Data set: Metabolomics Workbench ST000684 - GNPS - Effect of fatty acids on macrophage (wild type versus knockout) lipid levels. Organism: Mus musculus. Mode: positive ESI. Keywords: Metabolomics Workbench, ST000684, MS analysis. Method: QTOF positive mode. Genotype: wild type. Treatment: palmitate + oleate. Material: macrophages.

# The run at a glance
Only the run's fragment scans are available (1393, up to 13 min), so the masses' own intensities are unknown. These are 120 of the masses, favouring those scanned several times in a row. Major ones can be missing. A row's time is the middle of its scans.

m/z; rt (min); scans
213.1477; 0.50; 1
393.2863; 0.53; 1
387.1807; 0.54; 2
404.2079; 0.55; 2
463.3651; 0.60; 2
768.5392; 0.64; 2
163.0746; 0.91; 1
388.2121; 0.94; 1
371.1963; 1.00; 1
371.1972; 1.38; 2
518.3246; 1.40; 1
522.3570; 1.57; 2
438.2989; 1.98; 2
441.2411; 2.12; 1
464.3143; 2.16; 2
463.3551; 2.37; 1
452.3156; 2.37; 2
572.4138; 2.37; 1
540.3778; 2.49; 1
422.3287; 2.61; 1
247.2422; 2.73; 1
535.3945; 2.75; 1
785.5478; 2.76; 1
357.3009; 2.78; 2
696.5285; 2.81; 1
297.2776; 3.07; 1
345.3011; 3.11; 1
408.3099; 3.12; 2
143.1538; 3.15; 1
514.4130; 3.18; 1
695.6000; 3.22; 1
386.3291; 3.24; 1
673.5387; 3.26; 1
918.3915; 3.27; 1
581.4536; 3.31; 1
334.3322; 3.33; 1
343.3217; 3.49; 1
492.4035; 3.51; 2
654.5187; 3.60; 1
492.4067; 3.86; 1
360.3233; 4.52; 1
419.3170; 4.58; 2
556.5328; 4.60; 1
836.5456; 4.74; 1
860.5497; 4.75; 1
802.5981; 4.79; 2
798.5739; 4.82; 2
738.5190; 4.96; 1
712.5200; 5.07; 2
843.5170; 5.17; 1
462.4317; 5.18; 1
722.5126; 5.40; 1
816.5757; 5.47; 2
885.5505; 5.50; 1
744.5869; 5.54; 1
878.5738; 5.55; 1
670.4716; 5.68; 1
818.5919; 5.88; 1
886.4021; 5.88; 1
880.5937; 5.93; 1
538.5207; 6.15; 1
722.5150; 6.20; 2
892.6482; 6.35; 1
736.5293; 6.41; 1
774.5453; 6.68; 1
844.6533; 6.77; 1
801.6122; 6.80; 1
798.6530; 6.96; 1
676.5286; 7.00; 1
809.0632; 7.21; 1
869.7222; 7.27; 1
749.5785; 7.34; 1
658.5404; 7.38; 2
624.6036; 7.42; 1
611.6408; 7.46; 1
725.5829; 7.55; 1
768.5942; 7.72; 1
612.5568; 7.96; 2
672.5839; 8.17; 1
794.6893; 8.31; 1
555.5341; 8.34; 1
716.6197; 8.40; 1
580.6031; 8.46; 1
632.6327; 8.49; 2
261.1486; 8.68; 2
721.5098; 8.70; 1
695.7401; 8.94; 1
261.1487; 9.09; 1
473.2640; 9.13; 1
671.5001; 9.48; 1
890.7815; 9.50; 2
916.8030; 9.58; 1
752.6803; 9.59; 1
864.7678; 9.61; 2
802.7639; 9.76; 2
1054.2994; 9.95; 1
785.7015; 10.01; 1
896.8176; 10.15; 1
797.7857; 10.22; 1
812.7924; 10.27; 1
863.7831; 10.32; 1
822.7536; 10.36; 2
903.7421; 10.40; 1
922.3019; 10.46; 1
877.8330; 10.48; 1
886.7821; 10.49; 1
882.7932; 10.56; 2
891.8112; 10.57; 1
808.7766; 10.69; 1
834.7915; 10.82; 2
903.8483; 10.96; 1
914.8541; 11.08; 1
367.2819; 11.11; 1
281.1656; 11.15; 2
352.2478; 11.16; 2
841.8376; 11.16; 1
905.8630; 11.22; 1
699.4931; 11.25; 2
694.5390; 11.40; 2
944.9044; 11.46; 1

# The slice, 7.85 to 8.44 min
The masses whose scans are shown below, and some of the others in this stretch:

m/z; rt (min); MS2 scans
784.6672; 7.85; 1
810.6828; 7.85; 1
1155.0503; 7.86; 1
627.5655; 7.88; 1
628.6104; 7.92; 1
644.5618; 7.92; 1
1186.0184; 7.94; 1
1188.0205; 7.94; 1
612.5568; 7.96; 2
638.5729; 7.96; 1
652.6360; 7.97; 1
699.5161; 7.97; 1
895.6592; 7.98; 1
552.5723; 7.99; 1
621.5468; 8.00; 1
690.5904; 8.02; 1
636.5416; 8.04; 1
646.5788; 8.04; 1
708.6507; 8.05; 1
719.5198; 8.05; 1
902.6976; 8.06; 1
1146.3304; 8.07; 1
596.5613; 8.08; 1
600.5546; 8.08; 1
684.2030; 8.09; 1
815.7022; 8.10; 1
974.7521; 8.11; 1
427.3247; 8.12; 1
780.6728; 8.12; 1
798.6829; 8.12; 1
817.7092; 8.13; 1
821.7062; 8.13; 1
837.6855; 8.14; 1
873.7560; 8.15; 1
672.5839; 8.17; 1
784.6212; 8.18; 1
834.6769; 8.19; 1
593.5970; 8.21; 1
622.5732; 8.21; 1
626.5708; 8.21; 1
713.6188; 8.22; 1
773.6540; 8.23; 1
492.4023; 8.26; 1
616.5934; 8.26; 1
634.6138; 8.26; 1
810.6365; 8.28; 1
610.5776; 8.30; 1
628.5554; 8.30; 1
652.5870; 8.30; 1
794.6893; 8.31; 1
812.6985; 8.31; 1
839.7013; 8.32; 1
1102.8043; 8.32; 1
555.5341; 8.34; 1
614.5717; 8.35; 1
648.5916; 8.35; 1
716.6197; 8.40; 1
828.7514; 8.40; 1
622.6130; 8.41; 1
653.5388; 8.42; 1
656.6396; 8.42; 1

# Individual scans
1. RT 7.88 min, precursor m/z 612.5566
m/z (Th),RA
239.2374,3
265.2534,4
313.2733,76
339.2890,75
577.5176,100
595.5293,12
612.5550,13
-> diacylglycerol; DG 16:0_18:1; C37H70O5; [M+NH4]+.
Fragment ions: 313.2733 = C19H37O3+; 339.2890 = C21H39O3+; 577.5176 = C37H69O4+ (loss of H2O + NH3); 595.5293 = C37H71O5+ (loss of NH3); 612.5550 = C37H74NO5+ precursor

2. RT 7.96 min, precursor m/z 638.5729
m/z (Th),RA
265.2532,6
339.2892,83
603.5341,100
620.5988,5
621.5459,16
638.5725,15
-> DG 18:1_18:1, C39H72O5, [M+NH4]+; diacylglycerol by its class-specific fragments.
Fragment ions: 265.2532 = C18H33O+; 339.2892 = C21H39O3+; 603.5341 = C39H71O4+ (loss of H2O + NH3); 621.5459 = C39H73O5+ (loss of NH3); 638.5725 = C39H76NO5+ precursor

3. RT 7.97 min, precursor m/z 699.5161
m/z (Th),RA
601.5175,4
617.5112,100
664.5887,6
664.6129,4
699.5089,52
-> Reads as inorganic or metal-containing ion.

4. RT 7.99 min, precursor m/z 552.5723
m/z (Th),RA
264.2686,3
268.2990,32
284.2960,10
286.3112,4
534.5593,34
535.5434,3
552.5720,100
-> Likely formula C36H73NO2 ([M+H]+, ion C36H74NO2+).
Fragment ions: 264.2686 = C18H34N+; 268.2990 = C18H38N+; 284.2960 = C18H38NO+; 286.3112 = C18H40NO+; 534.5593 = C36H72NO+ (loss of H2O); 535.5434 = C36H71O2+ (loss of NH3); 552.5720 = C36H74NO2+ precursor

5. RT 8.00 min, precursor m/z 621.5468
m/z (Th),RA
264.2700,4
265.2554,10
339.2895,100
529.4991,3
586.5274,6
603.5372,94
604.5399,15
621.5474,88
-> Comes out with scan 2, and together they fit one molecule, C39H72O5, as [M+NH4]+ there and [M+H]+ here. So this ion is probably C39H73O5+.
Fragment ions: 339.2895 = C21H39O3+; 603.5372 = C39H71O4+ (loss of H2O); 621.5474 = C39H73O5+ precursor

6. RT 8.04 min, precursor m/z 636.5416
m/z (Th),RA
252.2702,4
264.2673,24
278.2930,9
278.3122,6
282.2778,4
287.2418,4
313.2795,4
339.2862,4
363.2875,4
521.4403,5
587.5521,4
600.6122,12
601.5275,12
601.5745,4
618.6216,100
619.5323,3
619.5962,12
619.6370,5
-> Reads as inorganic or metal-containing ion.

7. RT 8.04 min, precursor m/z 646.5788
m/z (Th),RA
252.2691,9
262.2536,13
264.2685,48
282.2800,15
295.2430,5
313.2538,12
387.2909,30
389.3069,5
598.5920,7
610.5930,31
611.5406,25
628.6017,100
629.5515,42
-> Composition C41H76NO4+; not identified further.

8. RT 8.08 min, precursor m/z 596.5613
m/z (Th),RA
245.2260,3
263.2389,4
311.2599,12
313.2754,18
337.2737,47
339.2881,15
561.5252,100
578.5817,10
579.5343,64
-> Ion formula probably C37H74NO4+.
Fragment ions: 311.2599 = C19H35O3+; 313.2754 = C19H37O3+; 339.2881 = C21H39O3+; 561.5252 = C37H69O3+ (loss of H2O + NH3); 579.5343 = C37H71O4+ (loss of NH3)

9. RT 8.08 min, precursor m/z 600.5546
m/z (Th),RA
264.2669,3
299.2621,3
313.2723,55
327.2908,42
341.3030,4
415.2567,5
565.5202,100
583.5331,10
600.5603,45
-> The fragments point to diacylglycerol: DG 16:0_17:0, C36H70O5, [M+NH4]+.
Fragment ions: 313.2723 = C19H37O3+; 327.2908 = C20H39O3+; 565.5202 = C36H69O4+ (loss of H2O + NH3); 583.5331 = C36H71O5+ (loss of NH3); 600.5603 = C36H74NO5+ precursor

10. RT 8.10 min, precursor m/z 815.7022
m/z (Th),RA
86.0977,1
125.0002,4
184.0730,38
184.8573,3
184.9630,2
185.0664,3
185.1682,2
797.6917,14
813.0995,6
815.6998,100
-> Level 3: SM 42:1;O2 | C47H95N2O6P | [M+H]+.
Fragment ions: 125.0002 = C2H6O4P+; 184.0730 = C5H15NO4P+; 797.6917 = C47H94N2O5P+ (loss of H2O); 815.6998 = C47H96N2O6P+ precursor

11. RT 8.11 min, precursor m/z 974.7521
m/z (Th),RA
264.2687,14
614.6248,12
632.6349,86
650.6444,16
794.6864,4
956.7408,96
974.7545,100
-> Likely formula C54H103NO13 ([M+H]+, ion C54H104NO13+).
Fragment ions: 264.2687 = C18H34N+; 614.6248 = C42H80NO+; 632.6349 = C42H82NO2+; 650.6444 = C42H84NO3+; 794.6864 = C48H92NO7+; 956.7408 = C54H102NO12+ (loss of H2O); 974.7545 = C54H104NO13+ precursor

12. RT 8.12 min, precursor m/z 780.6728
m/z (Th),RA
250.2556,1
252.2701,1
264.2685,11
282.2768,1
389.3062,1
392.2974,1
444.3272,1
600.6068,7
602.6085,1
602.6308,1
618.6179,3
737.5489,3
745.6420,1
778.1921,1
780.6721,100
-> Likely formula C47H91NO8 ([M+H-H2O]+, ion C47H90NO7+).
Fragment ions: 252.2701 = C17H34N+; 264.2685 = C18H34N+; 389.3062 = C25H41O3+; 392.2974 = C27H38NO+; 600.6068 = C41H78NO+; 618.6179 = C41H80NO2+; 780.6721 = C47H90NO7+ precursor

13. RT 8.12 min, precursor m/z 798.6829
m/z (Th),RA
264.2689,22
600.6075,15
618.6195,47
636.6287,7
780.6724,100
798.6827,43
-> Comes out with scan 12, and the two masses fit one molecule, C47H91NO8, as [M+H-H2O]+ there and [M+H]+ here. That would make the ion C47H92NO8+.
Fragment ions: 264.2689 = C18H34N+; 600.6075 = C41H78NO+; 618.6195 = C41H80NO2+; 636.6287 = C41H82NO3+; 780.6724 = C47H90NO7+ (loss of H2O); 798.6827 = C47H92NO8+ precursor

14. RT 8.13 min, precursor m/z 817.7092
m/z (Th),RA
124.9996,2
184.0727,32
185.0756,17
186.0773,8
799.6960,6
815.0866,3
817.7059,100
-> A weak lead: SM 42:1;O2, C47H95N2O6P, [M+H]+. What was isolated is the M+2 isotope of that ion.

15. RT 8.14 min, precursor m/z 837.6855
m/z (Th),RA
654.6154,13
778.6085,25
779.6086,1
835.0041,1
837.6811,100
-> Comes out with scan 10, and the two masses fit one molecule, C47H95N2O6P, as [M+H]+ there and [M+Na]+ here. Lipid SM 42:1;O2 (C47H95N2O6P, [M+Na]+); chains and positions are not fixed.
Fragment ions: 778.6085 = C44H86NNaO6P+ (loss of C3H9N); 837.6811 = C47H95N2NaO6P+ precursor

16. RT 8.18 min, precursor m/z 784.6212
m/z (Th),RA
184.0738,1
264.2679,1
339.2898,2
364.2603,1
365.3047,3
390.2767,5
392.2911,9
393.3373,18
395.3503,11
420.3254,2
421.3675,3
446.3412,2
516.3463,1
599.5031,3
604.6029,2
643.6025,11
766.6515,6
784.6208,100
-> Composition C45H87NO7P+; not identified further.
Fragment ions: 184.0738 = C5H15NO4P+; 264.2679 = C18H34N+; 339.2898 = C21H39O3+; 364.2603 = C18H39NO4P+; 365.3047 = C23H41O3+; 392.2911 = C20H43NO4P+; 393.3373 = C25H45O3+; 395.3503 = C25H47O3+; 421.3675 = C27H49O3+; 446.3412 = C24H49NO4P+; 516.3463 = C27H51NO6P+; 604.6029 = C40H78NO2+; 643.6025 = C43H79O3+; 784.6208 = C45H87NO7P+ precursor

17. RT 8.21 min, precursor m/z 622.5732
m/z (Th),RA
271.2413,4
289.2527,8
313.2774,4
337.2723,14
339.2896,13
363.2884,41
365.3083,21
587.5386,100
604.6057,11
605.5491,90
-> Ion formula probably C39H76NO4+.
Fragment ions: 289.2527 = C20H33O+; 337.2723 = C21H37O3+; 339.2896 = C21H39O3+; 587.5386 = C39H71O3+ (loss of H2O + NH3); 605.5491 = C39H73O4+ (loss of NH3)

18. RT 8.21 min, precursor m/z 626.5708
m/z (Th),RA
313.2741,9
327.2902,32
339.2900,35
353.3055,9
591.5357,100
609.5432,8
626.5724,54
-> The fragments point to diacylglycerol: DG 17:0_18:1, C38H72O5, [M+NH4]+.
Fragment ions: 313.2741 = C19H37O3+; 327.2902 = C20H39O3+; 339.2900 = C21H39O3+; 353.3055 = C22H41O3+; 591.5357 = C38H71O4+ (loss of H2O + NH3); 609.5432 = C38H73O5+ (loss of NH3); 626.5724 = C38H76NO5+ precursor

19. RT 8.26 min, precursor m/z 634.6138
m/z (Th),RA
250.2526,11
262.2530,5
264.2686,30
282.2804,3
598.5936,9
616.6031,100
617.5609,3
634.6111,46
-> Fragments are those of a ceramide. Mass fits Cer 41:2;O2, C41H79NO3, as [M+H]+.
Fragment ions: 250.2526 = C17H32N+; 262.2530 = C18H32N+; 264.2686 = C18H34N+; 598.5936 = C41H76NO+ (loss of 2 H2O); 616.6031 = C41H78NO2+ (loss of H2O); 634.6111 = C41H80NO3+ precursor

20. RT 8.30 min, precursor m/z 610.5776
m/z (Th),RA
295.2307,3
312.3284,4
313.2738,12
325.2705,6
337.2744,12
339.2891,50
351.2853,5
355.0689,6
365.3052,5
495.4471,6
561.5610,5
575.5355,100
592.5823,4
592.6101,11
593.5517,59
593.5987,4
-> Ion formula probably C38H76NO4+. This spectrum alone may not be enough to confirm it.

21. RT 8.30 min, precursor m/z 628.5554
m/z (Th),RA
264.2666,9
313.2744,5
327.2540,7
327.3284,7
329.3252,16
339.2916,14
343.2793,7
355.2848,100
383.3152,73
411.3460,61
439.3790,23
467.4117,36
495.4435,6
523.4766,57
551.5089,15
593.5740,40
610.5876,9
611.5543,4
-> Composition C37H74NO6+; not identified further.
Fragment ions: 313.2744 = C19H37O3+; 327.2540 = C19H35O4+; 355.2848 = C21H39O4+; 383.3152 = C23H43O4+; 411.3460 = C25H47O4+; 439.3790 = C27H51O4+; 467.4117 = C29H55O4+; 523.4766 = C36H61NO+•

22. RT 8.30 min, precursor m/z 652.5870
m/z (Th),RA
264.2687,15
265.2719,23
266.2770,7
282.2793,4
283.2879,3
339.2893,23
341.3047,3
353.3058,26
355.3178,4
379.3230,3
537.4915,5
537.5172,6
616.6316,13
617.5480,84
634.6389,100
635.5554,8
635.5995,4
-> The fragments point to diacylglycerol: DG 18:1_19:1, C40H74O5, [M+NH4]+.
Fragment ions: 264.2687 = C18H34N+; 339.2893 = C21H39O3+; 353.3058 = C22H41O3+; 617.5480 = C40H73O4+ (loss of H2O + NH3)

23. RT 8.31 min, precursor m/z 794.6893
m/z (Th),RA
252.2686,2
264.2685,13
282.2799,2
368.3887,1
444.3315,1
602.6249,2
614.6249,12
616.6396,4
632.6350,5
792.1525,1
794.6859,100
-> Likely formula C48H93NO8 ([M+H-H2O]+, ion C48H92NO7+).
Fragment ions: 252.2686 = C17H34N+; 264.2685 = C18H34N+; 282.2799 = C18H36NO+; 368.3887 = C24H50NO+; 444.3315 = C24H46NO6+; 602.6249 = C41H80NO+; 614.6249 = C42H80NO+; 616.6396 = C42H82NO+; 632.6350 = C42H82NO2+; 794.6859 = C48H92NO7+ precursor

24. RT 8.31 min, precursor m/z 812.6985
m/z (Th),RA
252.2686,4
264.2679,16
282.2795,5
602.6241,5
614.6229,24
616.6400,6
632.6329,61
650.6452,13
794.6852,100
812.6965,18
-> Elutes with scan 23, and the two masses fit one molecule, C48H93NO8, as [M+H-H2O]+ there and [M+H]+ here. So this ion is probably C48H94NO8+.
Fragment ions: 264.2679 = C18H34N+; 282.2795 = C18H36NO+; 602.6241 = C41H80NO+; 614.6229 = C42H80NO+; 616.6400 = C42H82NO+; 632.6329 = C42H82NO2+; 650.6452 = C42H84NO3+; 794.6852 = C48H92NO7+ (loss of H2O); 812.6965 = C48H94NO8+ precursor

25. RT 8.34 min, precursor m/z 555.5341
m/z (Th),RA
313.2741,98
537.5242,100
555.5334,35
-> Composition C35H71O4+; not identified further.
Fragment ions: 313.2741 = C19H37O3+; 537.5242 = C35H69O3+ (loss of H2O); 555.5334 = C35H71O4+ precursor

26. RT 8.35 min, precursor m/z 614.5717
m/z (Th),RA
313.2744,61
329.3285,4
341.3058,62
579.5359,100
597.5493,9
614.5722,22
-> [M+NH4]+ of DG 16:0_18:0, C37H72O5 (rule-based lipid annotation).
Fragment ions: 313.2744 = C19H37O3+; 341.3058 = C21H41O3+; 579.5359 = C37H71O4+ (loss of H2O + NH3); 597.5493 = C37H73O5+ (loss of NH3); 614.5722 = C37H76NO5+ precursor

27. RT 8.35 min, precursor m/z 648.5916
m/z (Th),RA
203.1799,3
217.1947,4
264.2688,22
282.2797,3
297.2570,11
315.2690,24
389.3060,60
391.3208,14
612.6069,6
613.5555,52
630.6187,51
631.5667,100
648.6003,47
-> Composition C41H78NO4+; not identified further.
Fragment ions: 217.1947 = C16H25+; 264.2688 = C18H34N+; 297.2570 = C22H33+; 315.2690 = C22H35O+; 391.3208 = C25H43O3+; 613.5555 = C41H73O3+ (loss of H2O + NH3); 631.5667 = C41H75O4+ (loss of NH3); 648.6003 = C41H78NO4+ precursor

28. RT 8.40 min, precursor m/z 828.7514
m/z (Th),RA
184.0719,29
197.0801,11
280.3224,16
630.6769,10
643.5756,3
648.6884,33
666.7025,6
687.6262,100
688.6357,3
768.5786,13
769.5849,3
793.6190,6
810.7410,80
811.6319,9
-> Neutral losses: H2O to 810.7410, C6H12O6 to 648.6884. No formula scored well. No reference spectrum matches.

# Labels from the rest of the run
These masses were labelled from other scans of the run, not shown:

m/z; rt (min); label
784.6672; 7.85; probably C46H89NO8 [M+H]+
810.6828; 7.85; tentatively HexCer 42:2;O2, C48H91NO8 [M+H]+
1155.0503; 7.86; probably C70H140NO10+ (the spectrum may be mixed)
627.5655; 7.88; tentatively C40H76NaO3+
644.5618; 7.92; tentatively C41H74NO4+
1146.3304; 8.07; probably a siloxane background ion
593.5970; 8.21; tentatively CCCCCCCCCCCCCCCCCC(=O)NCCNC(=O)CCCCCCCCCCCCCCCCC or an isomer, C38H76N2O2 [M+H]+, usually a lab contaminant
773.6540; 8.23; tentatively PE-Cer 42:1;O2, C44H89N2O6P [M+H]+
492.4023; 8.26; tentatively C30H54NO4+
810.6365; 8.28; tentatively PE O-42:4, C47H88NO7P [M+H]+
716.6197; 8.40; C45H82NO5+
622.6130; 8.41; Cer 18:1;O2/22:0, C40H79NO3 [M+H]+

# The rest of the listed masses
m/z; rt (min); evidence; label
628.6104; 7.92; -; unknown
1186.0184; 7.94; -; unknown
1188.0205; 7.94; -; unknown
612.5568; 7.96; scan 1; DG 16:0_18:1, C37H70O5 [M+NH4]+
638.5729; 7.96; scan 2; DG 18:1_18:1, C39H72O5 [M+NH4]+
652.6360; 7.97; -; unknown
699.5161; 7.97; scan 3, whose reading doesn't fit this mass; unknown
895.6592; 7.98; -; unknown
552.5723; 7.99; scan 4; probably C36H73NO2 [M+H]+
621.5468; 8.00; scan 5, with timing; probably [M+H]+ of the molecule that gives 638.5729 (DG 18:1_18:1)
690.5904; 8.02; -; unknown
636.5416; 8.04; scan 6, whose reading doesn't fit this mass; unknown
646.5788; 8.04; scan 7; probably C41H76NO4+
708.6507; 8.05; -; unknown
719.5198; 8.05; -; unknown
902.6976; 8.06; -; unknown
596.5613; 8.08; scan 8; tentatively C37H74NO4+
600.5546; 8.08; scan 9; DG 16:0_17:0, C36H70O5 [M+NH4]+
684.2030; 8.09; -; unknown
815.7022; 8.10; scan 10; SM 42:1;O2, C47H95N2O6P [M+H]+
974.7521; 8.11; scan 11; probably C54H103NO13 [M+H]+
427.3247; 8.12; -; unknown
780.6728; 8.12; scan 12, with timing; probably [M+H-H2O]+ of the molecule that gives 798.6829 (C47H91NO8)
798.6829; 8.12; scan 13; probably C47H91NO8 [M+H]+
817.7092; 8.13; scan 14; perhaps an isotope peak of C47H96N2O6P+
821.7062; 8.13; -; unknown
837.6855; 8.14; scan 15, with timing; probably [M+Na]+ of the molecule that gives 815.7022 (SM 42:1;O2)
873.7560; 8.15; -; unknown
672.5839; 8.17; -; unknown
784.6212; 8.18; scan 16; C45H87NO7P+
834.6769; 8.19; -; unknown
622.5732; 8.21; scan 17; tentatively C39H76NO4+
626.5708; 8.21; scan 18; DG 17:0_18:1, C38H72O5 [M+NH4]+
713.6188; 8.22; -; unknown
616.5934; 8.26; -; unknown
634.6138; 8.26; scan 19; Cer 41:2;O2, C41H79NO3 [M+H]+
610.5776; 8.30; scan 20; tentatively C38H76NO4+
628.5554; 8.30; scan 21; C37H74NO6+
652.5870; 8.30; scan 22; DG 18:1_19:1, C40H74O5 [M+NH4]+
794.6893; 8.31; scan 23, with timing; probably [M+H-H2O]+ of the molecule that gives 812.6985 (C48H93NO8)
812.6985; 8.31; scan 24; probably C48H93NO8 [M+H]+
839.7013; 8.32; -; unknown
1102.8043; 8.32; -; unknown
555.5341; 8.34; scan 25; C35H71O4+
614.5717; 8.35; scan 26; DG 16:0_18:0, C37H72O5 [M+NH4]+
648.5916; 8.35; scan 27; C41H78NO4+
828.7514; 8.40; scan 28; unknown
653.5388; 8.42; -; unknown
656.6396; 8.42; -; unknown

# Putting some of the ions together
- At 7.96 min, 2 masses probably come from one molecule, DG 18:1_18:1 (C39H72O5): 638.5729 [M+NH4]+ and 621.5468 [M+H]+.
- At 8.10 min, 2 masses probably come from one molecule, SM 42:1;O2 (C47H95N2O6P): 815.7022 [M+H]+ and 837.6855 [M+Na]+.
- At 8.12 min, 2 masses probably come from one molecule, C47H91NO8: 798.6829 [M+H]+ and 780.6728 [M+H-H2O]+.
- At 8.31 min, 2 masses probably come from one molecule, C48H93NO8: 812.6985 [M+H]+ and 794.6893 [M+H-H2O]+.